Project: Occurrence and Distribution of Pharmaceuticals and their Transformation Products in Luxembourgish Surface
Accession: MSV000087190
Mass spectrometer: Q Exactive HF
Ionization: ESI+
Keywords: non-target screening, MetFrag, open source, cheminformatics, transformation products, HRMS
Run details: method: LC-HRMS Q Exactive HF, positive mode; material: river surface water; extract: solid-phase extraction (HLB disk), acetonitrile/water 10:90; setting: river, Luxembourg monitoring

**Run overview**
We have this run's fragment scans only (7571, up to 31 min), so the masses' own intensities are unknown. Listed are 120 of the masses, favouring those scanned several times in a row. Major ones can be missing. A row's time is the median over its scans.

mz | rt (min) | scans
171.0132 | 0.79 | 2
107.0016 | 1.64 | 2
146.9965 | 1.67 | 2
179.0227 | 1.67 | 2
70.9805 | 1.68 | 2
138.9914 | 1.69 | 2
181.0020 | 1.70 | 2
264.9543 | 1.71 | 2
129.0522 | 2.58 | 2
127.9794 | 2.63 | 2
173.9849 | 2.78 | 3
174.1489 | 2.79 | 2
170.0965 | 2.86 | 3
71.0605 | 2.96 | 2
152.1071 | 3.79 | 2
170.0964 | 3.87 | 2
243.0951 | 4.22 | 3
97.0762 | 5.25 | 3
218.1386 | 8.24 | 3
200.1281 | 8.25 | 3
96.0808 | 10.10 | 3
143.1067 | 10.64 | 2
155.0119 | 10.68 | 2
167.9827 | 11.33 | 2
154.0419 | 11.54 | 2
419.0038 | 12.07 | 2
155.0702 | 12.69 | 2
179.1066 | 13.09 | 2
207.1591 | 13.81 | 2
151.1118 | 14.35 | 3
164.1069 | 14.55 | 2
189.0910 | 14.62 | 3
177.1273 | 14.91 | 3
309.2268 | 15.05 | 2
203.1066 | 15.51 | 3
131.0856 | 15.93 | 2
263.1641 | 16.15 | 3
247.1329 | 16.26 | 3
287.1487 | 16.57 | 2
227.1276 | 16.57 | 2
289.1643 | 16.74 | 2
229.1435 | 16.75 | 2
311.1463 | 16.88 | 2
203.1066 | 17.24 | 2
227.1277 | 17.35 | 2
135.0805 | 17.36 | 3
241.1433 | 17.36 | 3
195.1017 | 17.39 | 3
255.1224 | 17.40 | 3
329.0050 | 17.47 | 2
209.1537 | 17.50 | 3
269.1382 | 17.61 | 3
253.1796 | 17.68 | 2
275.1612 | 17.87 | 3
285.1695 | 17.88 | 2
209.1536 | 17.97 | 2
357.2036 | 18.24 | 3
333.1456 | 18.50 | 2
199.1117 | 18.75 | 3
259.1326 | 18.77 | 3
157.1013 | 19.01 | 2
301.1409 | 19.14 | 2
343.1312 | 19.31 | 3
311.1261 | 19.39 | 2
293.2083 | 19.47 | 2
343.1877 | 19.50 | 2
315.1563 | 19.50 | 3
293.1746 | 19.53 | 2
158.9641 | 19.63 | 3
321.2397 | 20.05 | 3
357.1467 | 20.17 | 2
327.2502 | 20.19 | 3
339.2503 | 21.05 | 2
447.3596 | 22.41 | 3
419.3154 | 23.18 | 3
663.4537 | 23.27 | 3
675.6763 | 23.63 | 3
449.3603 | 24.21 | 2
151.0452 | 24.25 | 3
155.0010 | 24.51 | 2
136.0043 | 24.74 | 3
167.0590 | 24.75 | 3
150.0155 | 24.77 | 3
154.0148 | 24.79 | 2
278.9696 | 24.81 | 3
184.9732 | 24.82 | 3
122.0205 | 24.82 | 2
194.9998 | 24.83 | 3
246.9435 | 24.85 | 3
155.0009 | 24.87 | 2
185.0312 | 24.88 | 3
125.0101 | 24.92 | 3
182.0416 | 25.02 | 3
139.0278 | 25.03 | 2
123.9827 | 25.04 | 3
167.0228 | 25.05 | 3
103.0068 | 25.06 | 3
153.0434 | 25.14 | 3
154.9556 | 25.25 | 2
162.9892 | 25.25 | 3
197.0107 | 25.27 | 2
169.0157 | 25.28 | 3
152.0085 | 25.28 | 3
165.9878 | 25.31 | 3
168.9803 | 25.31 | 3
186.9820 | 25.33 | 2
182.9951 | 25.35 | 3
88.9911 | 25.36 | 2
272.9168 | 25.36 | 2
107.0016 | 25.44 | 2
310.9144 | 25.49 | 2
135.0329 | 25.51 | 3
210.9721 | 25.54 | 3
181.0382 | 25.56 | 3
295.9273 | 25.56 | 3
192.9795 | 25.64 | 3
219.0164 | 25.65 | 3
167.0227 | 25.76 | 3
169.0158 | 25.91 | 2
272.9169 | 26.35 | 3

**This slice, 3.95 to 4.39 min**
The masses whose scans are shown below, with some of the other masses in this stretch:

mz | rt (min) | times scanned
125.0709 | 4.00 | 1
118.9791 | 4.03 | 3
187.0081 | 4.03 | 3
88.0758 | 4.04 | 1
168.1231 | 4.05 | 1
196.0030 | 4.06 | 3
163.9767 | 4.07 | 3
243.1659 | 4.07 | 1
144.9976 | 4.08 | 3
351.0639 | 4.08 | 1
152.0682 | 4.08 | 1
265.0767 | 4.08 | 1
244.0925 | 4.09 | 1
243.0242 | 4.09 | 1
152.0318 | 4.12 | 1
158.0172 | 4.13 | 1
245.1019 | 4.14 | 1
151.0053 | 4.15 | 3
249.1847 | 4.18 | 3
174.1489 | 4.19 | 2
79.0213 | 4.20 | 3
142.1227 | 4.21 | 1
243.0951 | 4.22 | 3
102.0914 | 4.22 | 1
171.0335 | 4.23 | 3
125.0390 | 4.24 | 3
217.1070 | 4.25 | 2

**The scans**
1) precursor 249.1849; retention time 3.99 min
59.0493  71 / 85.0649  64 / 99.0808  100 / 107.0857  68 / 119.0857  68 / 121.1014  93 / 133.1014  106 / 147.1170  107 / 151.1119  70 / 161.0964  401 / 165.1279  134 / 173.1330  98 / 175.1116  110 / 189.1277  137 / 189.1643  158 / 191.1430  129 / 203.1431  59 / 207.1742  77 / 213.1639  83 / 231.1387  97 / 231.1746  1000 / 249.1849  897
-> Ion C16H25O2+, likely [M+H]+ of C16H24O2; structure open.
Peak assignments: 249.1849 = C16H25O2+ precursor; 231.1746 = C16H23O+ loss of H2O; 213.1639 = C16H21+ loss of 2 H2O; 207.1742 = C14H23O+ loss of C2H2O; 203.1431 = C14H19O+ loss of C2H6O; 191.1430 = C13H19O+ loss of C3H6O; 189.1643 = C14H21+ loss of C2H4O2; 189.1277 = C13H17O+ loss of C3H8O; 175.1116 = C12H15O+ loss of C4H10O; 173.1330 = C13H17+ loss of C3H8O2; 165.1279 = C11H17O+ loss of C5H8O; 161.0964 = C11H13O+ loss of C5H12O; 151.1119 = C10H15O+ loss of C6H10O; 147.1170 = C11H15+; 133.1014 = C10H13+; 121.1014 = C9H13+; 119.0857 = C9H11+; 107.0857 = C8H11+; 99.0808 = C6H11O+; 85.0649 = C5H9O+; 59.0493 = C3H7O+

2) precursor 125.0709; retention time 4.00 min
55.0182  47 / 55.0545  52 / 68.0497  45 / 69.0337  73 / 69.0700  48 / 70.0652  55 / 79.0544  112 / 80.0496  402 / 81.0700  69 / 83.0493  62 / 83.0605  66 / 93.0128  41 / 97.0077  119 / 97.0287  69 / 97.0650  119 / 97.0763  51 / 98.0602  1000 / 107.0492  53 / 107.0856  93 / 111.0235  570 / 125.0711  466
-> Ion C6H9N2O+, likely [M+H]+ of C6H8N2O; structure open.
Peak assignments: 125.0711 = C6H9N2O+ precursor; 98.0602 = C5H8NO+ loss of HCN; 97.0763 = C5H9N2+ loss of CO; 83.0605 = C4H7N2+ loss of C2H2O; 83.0493 = C5H7O+ loss of CH2N2; 80.0496 = C5H6N+ loss of CH3NO; 70.0652 = C4H8N+ loss of C2HNO; 69.0700 = C5H9+ loss of CN2O; 69.0337 = C4H5O+ loss of C2H4N2; 68.0497 = C4H6N+ loss of C2H3NO; 55.0545 = C4H7+ loss of C2H2N2O; 55.0182 = C3H3O+ loss of C3H6N2

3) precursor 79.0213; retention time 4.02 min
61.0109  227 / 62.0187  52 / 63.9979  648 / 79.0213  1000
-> C2H6OS, seen as [M+H]+; assigned to Dimethyl sulfoxide, C[S+](C)[O-].
Possible structures for C2H6OS [M+H]+ (probability): 0.90 Dimethyl sulfoxide, C[S+](C)[O-]; 0.10 something else
Peak assignments: 79.0213 = C2H7OS+ precursor; 61.0109 = C2H5S+ loss of H2O

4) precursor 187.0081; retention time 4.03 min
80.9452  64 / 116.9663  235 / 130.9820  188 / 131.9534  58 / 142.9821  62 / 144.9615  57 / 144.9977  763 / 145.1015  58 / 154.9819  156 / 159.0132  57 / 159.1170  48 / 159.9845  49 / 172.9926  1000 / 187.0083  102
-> Neutral losses: CH4O to 154.9819, C2H2O to 144.9977.

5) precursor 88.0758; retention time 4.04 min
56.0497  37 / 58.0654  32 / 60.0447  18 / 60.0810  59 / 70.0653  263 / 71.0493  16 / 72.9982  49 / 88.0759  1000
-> Ion C4H10NO+, likely [M+H]+ of C4H9NO; structure open.
Possible structures for C4H9NO [M+H]+ (probability): 0.07 3-iminobutan-2-ol, CC(=N)C(C)O; 0.07 4-iminobutan-2-ol, CC(O)CC=N; 0.05 4-iminobutan-1-ol, N=CCCCO; 0.81 something else
Peak assignments: 88.0759 = C4H10NO+ precursor; 71.0493 = C4H7O+ loss of NH3; 70.0653 = C4H8N+ loss of H2O; 60.0810 = C3H10N+ loss of CO; 60.0447 = C2H6NO+ loss of C2H4; 58.0654 = C3H8N+ loss of CH2O; 56.0497 = C3H6N+ loss of CH4O

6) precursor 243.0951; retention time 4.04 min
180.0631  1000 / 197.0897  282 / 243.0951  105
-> Tentatively N(6)-trifluoroacetyl-lysine, NC(CCCCNC(=O)C(F)(F)F)C(=O)O (C8H13F3N2O3, [M+H]+).
Possible structures for C8H13F3N2O3 [M+H]+ (probability): 0.64 N(6)-trifluoroacetyl-lysine, NC(CCCCNC(=O)C(F)(F)F)C(=O)O; 0.36 something else
Peak assignments: 243.0951 = C8H14F3N2O3+ precursor; 197.0897 = C7H12F3N2O+ loss of CH2O2; 180.0631 = C7H9F3NO+ loss of CH5NO2

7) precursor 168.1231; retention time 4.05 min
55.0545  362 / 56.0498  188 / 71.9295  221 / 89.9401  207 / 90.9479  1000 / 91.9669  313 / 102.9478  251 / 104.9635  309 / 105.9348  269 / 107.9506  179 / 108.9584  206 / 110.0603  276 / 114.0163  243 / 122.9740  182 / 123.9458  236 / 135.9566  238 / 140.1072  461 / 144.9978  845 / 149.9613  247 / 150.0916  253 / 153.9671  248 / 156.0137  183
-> Reads as inorganic or metal-containing ion. A better scan would help confirm this.

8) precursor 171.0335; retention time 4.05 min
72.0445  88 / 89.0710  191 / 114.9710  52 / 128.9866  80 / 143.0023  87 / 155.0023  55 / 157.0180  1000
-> Probably not a sample metabolite as such: calcium adduct ion, CaC7H10NNa+.

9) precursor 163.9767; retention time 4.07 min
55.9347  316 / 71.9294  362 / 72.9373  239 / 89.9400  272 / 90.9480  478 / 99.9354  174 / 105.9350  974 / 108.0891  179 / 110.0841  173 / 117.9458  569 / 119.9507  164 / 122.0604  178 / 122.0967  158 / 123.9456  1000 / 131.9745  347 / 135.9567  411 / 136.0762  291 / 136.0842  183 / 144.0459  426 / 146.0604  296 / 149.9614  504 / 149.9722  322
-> Reads as inorganic or metal-containing ion.

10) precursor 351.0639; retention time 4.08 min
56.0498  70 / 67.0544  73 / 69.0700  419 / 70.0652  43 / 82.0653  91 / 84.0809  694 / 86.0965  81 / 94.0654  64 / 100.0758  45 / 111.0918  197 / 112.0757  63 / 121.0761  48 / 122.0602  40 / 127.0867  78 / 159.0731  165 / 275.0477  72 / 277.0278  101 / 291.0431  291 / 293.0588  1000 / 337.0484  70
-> Candidate ion formulas, none certain: C15H15N2O6S+ 0.09. Neutral losses: C2H4O2 to 291.0431. By mass alone: 127.0867 C6H11N2O+, 112.0757 C6H10NO+, 111.0918 C6H11N2+, 94.0654 C6H8N+, 86.0965 C5H12N+, 84.0809 C5H10N+, 82.0653 C5H8N+, 69.0700 C5H9+, 67.0544 C5H7+, 56.0498 C3H6N+.

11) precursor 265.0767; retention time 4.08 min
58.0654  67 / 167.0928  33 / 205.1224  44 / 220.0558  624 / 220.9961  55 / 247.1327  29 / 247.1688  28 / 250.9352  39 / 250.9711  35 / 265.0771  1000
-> Tentatively N(6)-trifluoroacetyl-lysine, NC(CCCCNC(=O)C(F)(F)F)C(=O)O (C8H13F3N2O3, [M+Na]+). Likely class: Carboxylic acids and derivatives. This ion alone may not settle the call.
Peak assignments: 265.0771 = C8H13F3N2NaO3+ precursor; 220.0558 = C7H10F3NNaO2+ loss of CH3NO; 58.0654 = C3H8N+

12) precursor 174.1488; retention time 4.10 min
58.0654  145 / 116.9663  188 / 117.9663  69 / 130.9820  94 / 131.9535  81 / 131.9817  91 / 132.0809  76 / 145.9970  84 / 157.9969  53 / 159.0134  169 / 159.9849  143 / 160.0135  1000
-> Tentative composition C9H20NO2+. Much of the strong signal is not assigned to this ion.

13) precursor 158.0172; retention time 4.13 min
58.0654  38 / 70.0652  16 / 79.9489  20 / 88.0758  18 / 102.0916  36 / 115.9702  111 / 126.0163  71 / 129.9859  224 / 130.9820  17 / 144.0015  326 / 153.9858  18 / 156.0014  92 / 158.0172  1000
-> Reads as metal adduct ion.

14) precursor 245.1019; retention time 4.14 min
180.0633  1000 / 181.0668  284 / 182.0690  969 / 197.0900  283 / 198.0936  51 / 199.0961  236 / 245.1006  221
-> Tentative composition C8H14F3N2O3+. What was isolated is the M+2 isotope of that ion.

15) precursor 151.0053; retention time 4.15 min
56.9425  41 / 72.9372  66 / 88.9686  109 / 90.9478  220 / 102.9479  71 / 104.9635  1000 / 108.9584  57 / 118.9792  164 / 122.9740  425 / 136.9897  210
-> Reads as inorganic or metal-containing ion.

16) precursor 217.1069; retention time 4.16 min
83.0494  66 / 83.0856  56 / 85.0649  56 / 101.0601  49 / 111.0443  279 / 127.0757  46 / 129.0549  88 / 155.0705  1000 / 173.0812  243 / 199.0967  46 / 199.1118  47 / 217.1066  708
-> Ion formula C10H17O5+; adduct and structure open.
Peak assignments: 217.1066 = C10H17O5+ precursor; 199.0967 = C10H15O4+ loss of H2O; 173.0812 = C8H13O4+ loss of C2H4O; 155.0705 = C8H11O3+ loss of C2H6O2; 129.0549 = C6H9O3+ loss of C4H8O2; 127.0757 = C7H11O2+ loss of C3H6O3; 111.0443 = C6H7O2+; 101.0601 = C5H9O2+; 85.0649 = C5H9O+; 83.0856 = C6H11+; 83.0494 = C5H7O+

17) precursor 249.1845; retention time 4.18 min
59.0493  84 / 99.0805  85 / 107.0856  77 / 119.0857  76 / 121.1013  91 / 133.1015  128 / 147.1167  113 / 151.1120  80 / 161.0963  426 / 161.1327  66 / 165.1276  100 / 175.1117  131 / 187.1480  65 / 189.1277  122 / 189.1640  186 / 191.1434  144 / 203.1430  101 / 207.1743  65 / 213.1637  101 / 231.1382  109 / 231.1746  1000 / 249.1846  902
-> Ion C16H25O2+, likely [M+H]+ of C16H24O2; structure open.
Peak assignments: 249.1846 = C16H25O2+ precursor; 231.1746 = C16H23O+ loss of H2O; 213.1637 = C16H21+ loss of 2 H2O; 207.1743 = C14H23O+ loss of C2H2O; 203.1430 = C14H19O+ loss of C2H6O; 191.1434 = C13H19O+ loss of C3H6O; 189.1640 = C14H21+ loss of C2H4O2; 189.1277 = C13H17O+ loss of C3H8O; 187.1480 = C14H19+ loss of C2H6O2; 175.1117 = C12H15O+ loss of C4H10O; 165.1276 = C11H17O+ loss of C5H8O; 161.1327 = C12H17+ loss of C4H8O2; 161.0963 = C11H13O+ loss of C5H12O; 151.1120 = C10H15O+ loss of C6H10O; 147.1167 = C11H15+; 133.1015 = C10H13+; 121.1013 = C9H13+; 119.0857 = C9H11+; 107.0856 = C8H11+; 99.0805 = C6H11O+; 59.0493 = C3H7O+

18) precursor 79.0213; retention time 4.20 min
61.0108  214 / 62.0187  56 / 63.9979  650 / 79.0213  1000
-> C2H6OS, seen as [M+H]+; assigned to Dimethyl sulfoxide, C[S+](C)[O-].
Possible structures for C2H6OS [M+H]+ (probability): 0.90 Dimethyl sulfoxide, C[S+](C)[O-]; 0.10 something else
Peak assignments: 79.0213 = C2H7OS+ precursor; 61.0108 = C2H5S+ loss of H2O

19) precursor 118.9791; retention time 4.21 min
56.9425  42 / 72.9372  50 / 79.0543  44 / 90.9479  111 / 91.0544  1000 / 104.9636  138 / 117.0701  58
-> Neutral losses: C2H4 to 90.9479.

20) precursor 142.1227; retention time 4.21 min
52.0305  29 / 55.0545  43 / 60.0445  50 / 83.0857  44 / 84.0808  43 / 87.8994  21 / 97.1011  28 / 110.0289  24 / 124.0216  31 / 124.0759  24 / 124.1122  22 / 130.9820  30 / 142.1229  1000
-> Ion C8H16NO+, likely [M+H]+ of C8H15NO; structure open.
Possible structures for C8H15NO [M+H]+ (probability): 0.44 N-Cyclohexylacetamide, CC(=O)NC1CCCCC1; 0.06 2-(cyclohexylamino)acetaldehyde, O=CCNC1CCCCC1; 0.50 something else
Peak assignments: 142.1229 = C8H16NO+ precursor; 124.1122 = C8H14N+ loss of H2O; 97.1011 = C7H13+ loss of CH3NO; 84.0808 = C5H10N+ loss of C3H6O; 83.0857 = C6H11+ loss of C2H5NO; 60.0445 = C2H6NO+ loss of C6H10; 55.0545 = C4H7+ loss of C4H9NO

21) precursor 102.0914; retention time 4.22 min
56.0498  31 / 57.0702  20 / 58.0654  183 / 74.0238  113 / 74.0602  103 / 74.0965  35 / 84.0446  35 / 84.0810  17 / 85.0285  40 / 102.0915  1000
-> Ion formula C5H12NO+; adduct and structure open.
Peak assignments: 102.0915 = C5H12NO+ precursor; 84.0810 = C5H10N+ loss of H2O; 74.0965 = C4H12N+ loss of CO; 74.0602 = C3H8NO+ loss of C2H4; 58.0654 = C3H8N+ loss of C2H4O; 57.0702 = C4H9+ loss of CH3NO; 56.0498 = C3H6N+ loss of C2H6O

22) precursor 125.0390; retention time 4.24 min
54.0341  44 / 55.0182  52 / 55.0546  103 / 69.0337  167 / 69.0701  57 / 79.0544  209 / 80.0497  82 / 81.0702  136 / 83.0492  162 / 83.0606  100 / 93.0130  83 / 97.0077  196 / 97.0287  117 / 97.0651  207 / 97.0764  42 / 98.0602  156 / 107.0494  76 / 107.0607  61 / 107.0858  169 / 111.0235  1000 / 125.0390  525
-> Neutral losses: C2H4 to 97.0077.

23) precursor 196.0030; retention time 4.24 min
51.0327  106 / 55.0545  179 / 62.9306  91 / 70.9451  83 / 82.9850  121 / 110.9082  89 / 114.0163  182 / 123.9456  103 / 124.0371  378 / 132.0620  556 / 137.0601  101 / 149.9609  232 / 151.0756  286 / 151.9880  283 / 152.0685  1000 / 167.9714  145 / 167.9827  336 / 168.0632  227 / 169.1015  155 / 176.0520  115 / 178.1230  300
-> Probably not a sample metabolite as such: iron adduct ion, FeC4H12O5+. A better scan would help confirm this.

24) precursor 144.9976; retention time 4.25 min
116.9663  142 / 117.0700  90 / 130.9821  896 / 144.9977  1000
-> Reads as inorganic or metal-containing ion.

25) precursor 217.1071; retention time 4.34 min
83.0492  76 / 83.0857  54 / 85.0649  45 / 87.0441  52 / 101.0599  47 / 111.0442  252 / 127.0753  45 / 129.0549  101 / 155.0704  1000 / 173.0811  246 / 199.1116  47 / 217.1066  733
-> Ion formula C10H17O5+; adduct and structure open.
Peak assignments: 217.1066 = C10H17O5+ precursor; 173.0811 = C8H13O4+ loss of C2H4O; 155.0704 = C8H11O3+ loss of C2H6O2; 129.0549 = C6H9O3+ loss of C4H8O2; 127.0753 = C7H11O2+ loss of C3H6O3; 111.0442 = C6H7O2+; 101.0599 = C5H9O2+; 87.0441 = C4H7O2+; 85.0649 = C5H9O+; 83.0857 = C6H11+; 83.0492 = C5H7O+

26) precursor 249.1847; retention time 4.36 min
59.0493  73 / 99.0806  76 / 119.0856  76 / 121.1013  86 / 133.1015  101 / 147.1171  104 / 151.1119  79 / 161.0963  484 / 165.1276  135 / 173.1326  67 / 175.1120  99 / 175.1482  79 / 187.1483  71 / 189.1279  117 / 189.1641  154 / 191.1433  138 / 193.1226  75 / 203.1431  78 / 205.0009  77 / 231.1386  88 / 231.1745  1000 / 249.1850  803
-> Ion C16H25O2+, likely [M+H]+ of C16H24O2; structure open.
Peak assignments: 249.1850 = C16H25O2+ precursor; 231.1745 = C16H23O+ loss of H2O; 203.1431 = C14H19O+ loss of C2H6O; 193.1226 = C12H17O2+ loss of C4H8; 191.1433 = C13H19O+ loss of C3H6O; 189.1641 = C14H21+ loss of C2H4O2; 189.1279 = C13H17O+ loss of C3H8O; 187.1483 = C14H19+ loss of C2H6O2; 175.1482 = C13H19+ loss of C3H6O2; 175.1120 = C12H15O+ loss of C4H10O; 173.1326 = C13H17+ loss of C3H8O2; 165.1276 = C11H17O+ loss of C5H8O; 161.0963 = C11H13O+ loss of C5H12O; 151.1119 = C10H15O+ loss of C6H10O; 147.1171 = C11H15+; 133.1015 = C10H13+; 121.1013 = C9H13+; 119.0856 = C9H11+; 99.0806 = C6H11O+; 59.0493 = C3H7O+

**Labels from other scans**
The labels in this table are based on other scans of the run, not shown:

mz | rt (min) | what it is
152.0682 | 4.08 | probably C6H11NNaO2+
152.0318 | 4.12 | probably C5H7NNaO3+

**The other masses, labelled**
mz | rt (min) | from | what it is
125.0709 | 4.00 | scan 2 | probably C6H8N2O [M+H]+
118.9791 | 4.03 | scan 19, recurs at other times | not assigned (perhaps background, or a peak's tail)
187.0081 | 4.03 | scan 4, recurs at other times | not assigned (perhaps background, or a peak's tail)
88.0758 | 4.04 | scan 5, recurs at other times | probably C4H9NO [M+H]+ (perhaps background, or a peak's tail)
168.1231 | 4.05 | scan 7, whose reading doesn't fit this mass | not assigned
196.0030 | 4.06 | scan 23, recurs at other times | probably an iron adduct ion (perhaps background, or a peak's tail)
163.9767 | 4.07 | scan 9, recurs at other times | probably an inorganic or metal-containing ion (perhaps background, or a peak's tail)
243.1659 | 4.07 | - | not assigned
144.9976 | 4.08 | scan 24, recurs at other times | probably an inorganic or metal-containing ion (perhaps background, or a peak's tail)
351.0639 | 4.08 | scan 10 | not assigned
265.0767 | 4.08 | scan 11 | tentatively N(6)-trifluoroacetyl-lysine, C8H13F3N2O3 [M+Na]+
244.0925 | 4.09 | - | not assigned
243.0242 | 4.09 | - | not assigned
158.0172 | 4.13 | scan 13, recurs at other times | probably a metal adduct ion (perhaps background, or a peak's tail)
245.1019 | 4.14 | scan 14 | perhaps an isotope peak of C8H14F3N2O3+
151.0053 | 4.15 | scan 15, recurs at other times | probably an inorganic or metal-containing ion (perhaps background, or a peak's tail)
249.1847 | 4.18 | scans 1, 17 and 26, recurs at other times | probably C16H24O2 [M+H]+ (perhaps background, or a peak's tail)
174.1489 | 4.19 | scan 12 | tentatively C9H20NO2+ (the spectrum may be mixed)
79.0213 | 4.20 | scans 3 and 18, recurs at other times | Dimethyl sulfoxide, C2H6OS [M+H]+, usually a lab contaminant (perhaps background, or a peak's tail)
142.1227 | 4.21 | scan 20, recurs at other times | probably C8H15NO [M+H]+ (perhaps background, or a peak's tail)
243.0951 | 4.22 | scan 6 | tentatively N(6)-trifluoroacetyl-lysine, C8H13F3N2O3 [M+H]+
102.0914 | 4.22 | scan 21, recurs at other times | C5H12NO+ (perhaps background, or a peak's tail)
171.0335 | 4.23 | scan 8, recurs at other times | probably a calcium adduct ion (perhaps background, or a peak's tail)
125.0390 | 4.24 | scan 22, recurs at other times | not assigned (perhaps background, or a peak's tail)
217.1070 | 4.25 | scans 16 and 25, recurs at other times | C10H17O5+ (perhaps background, or a peak's tail)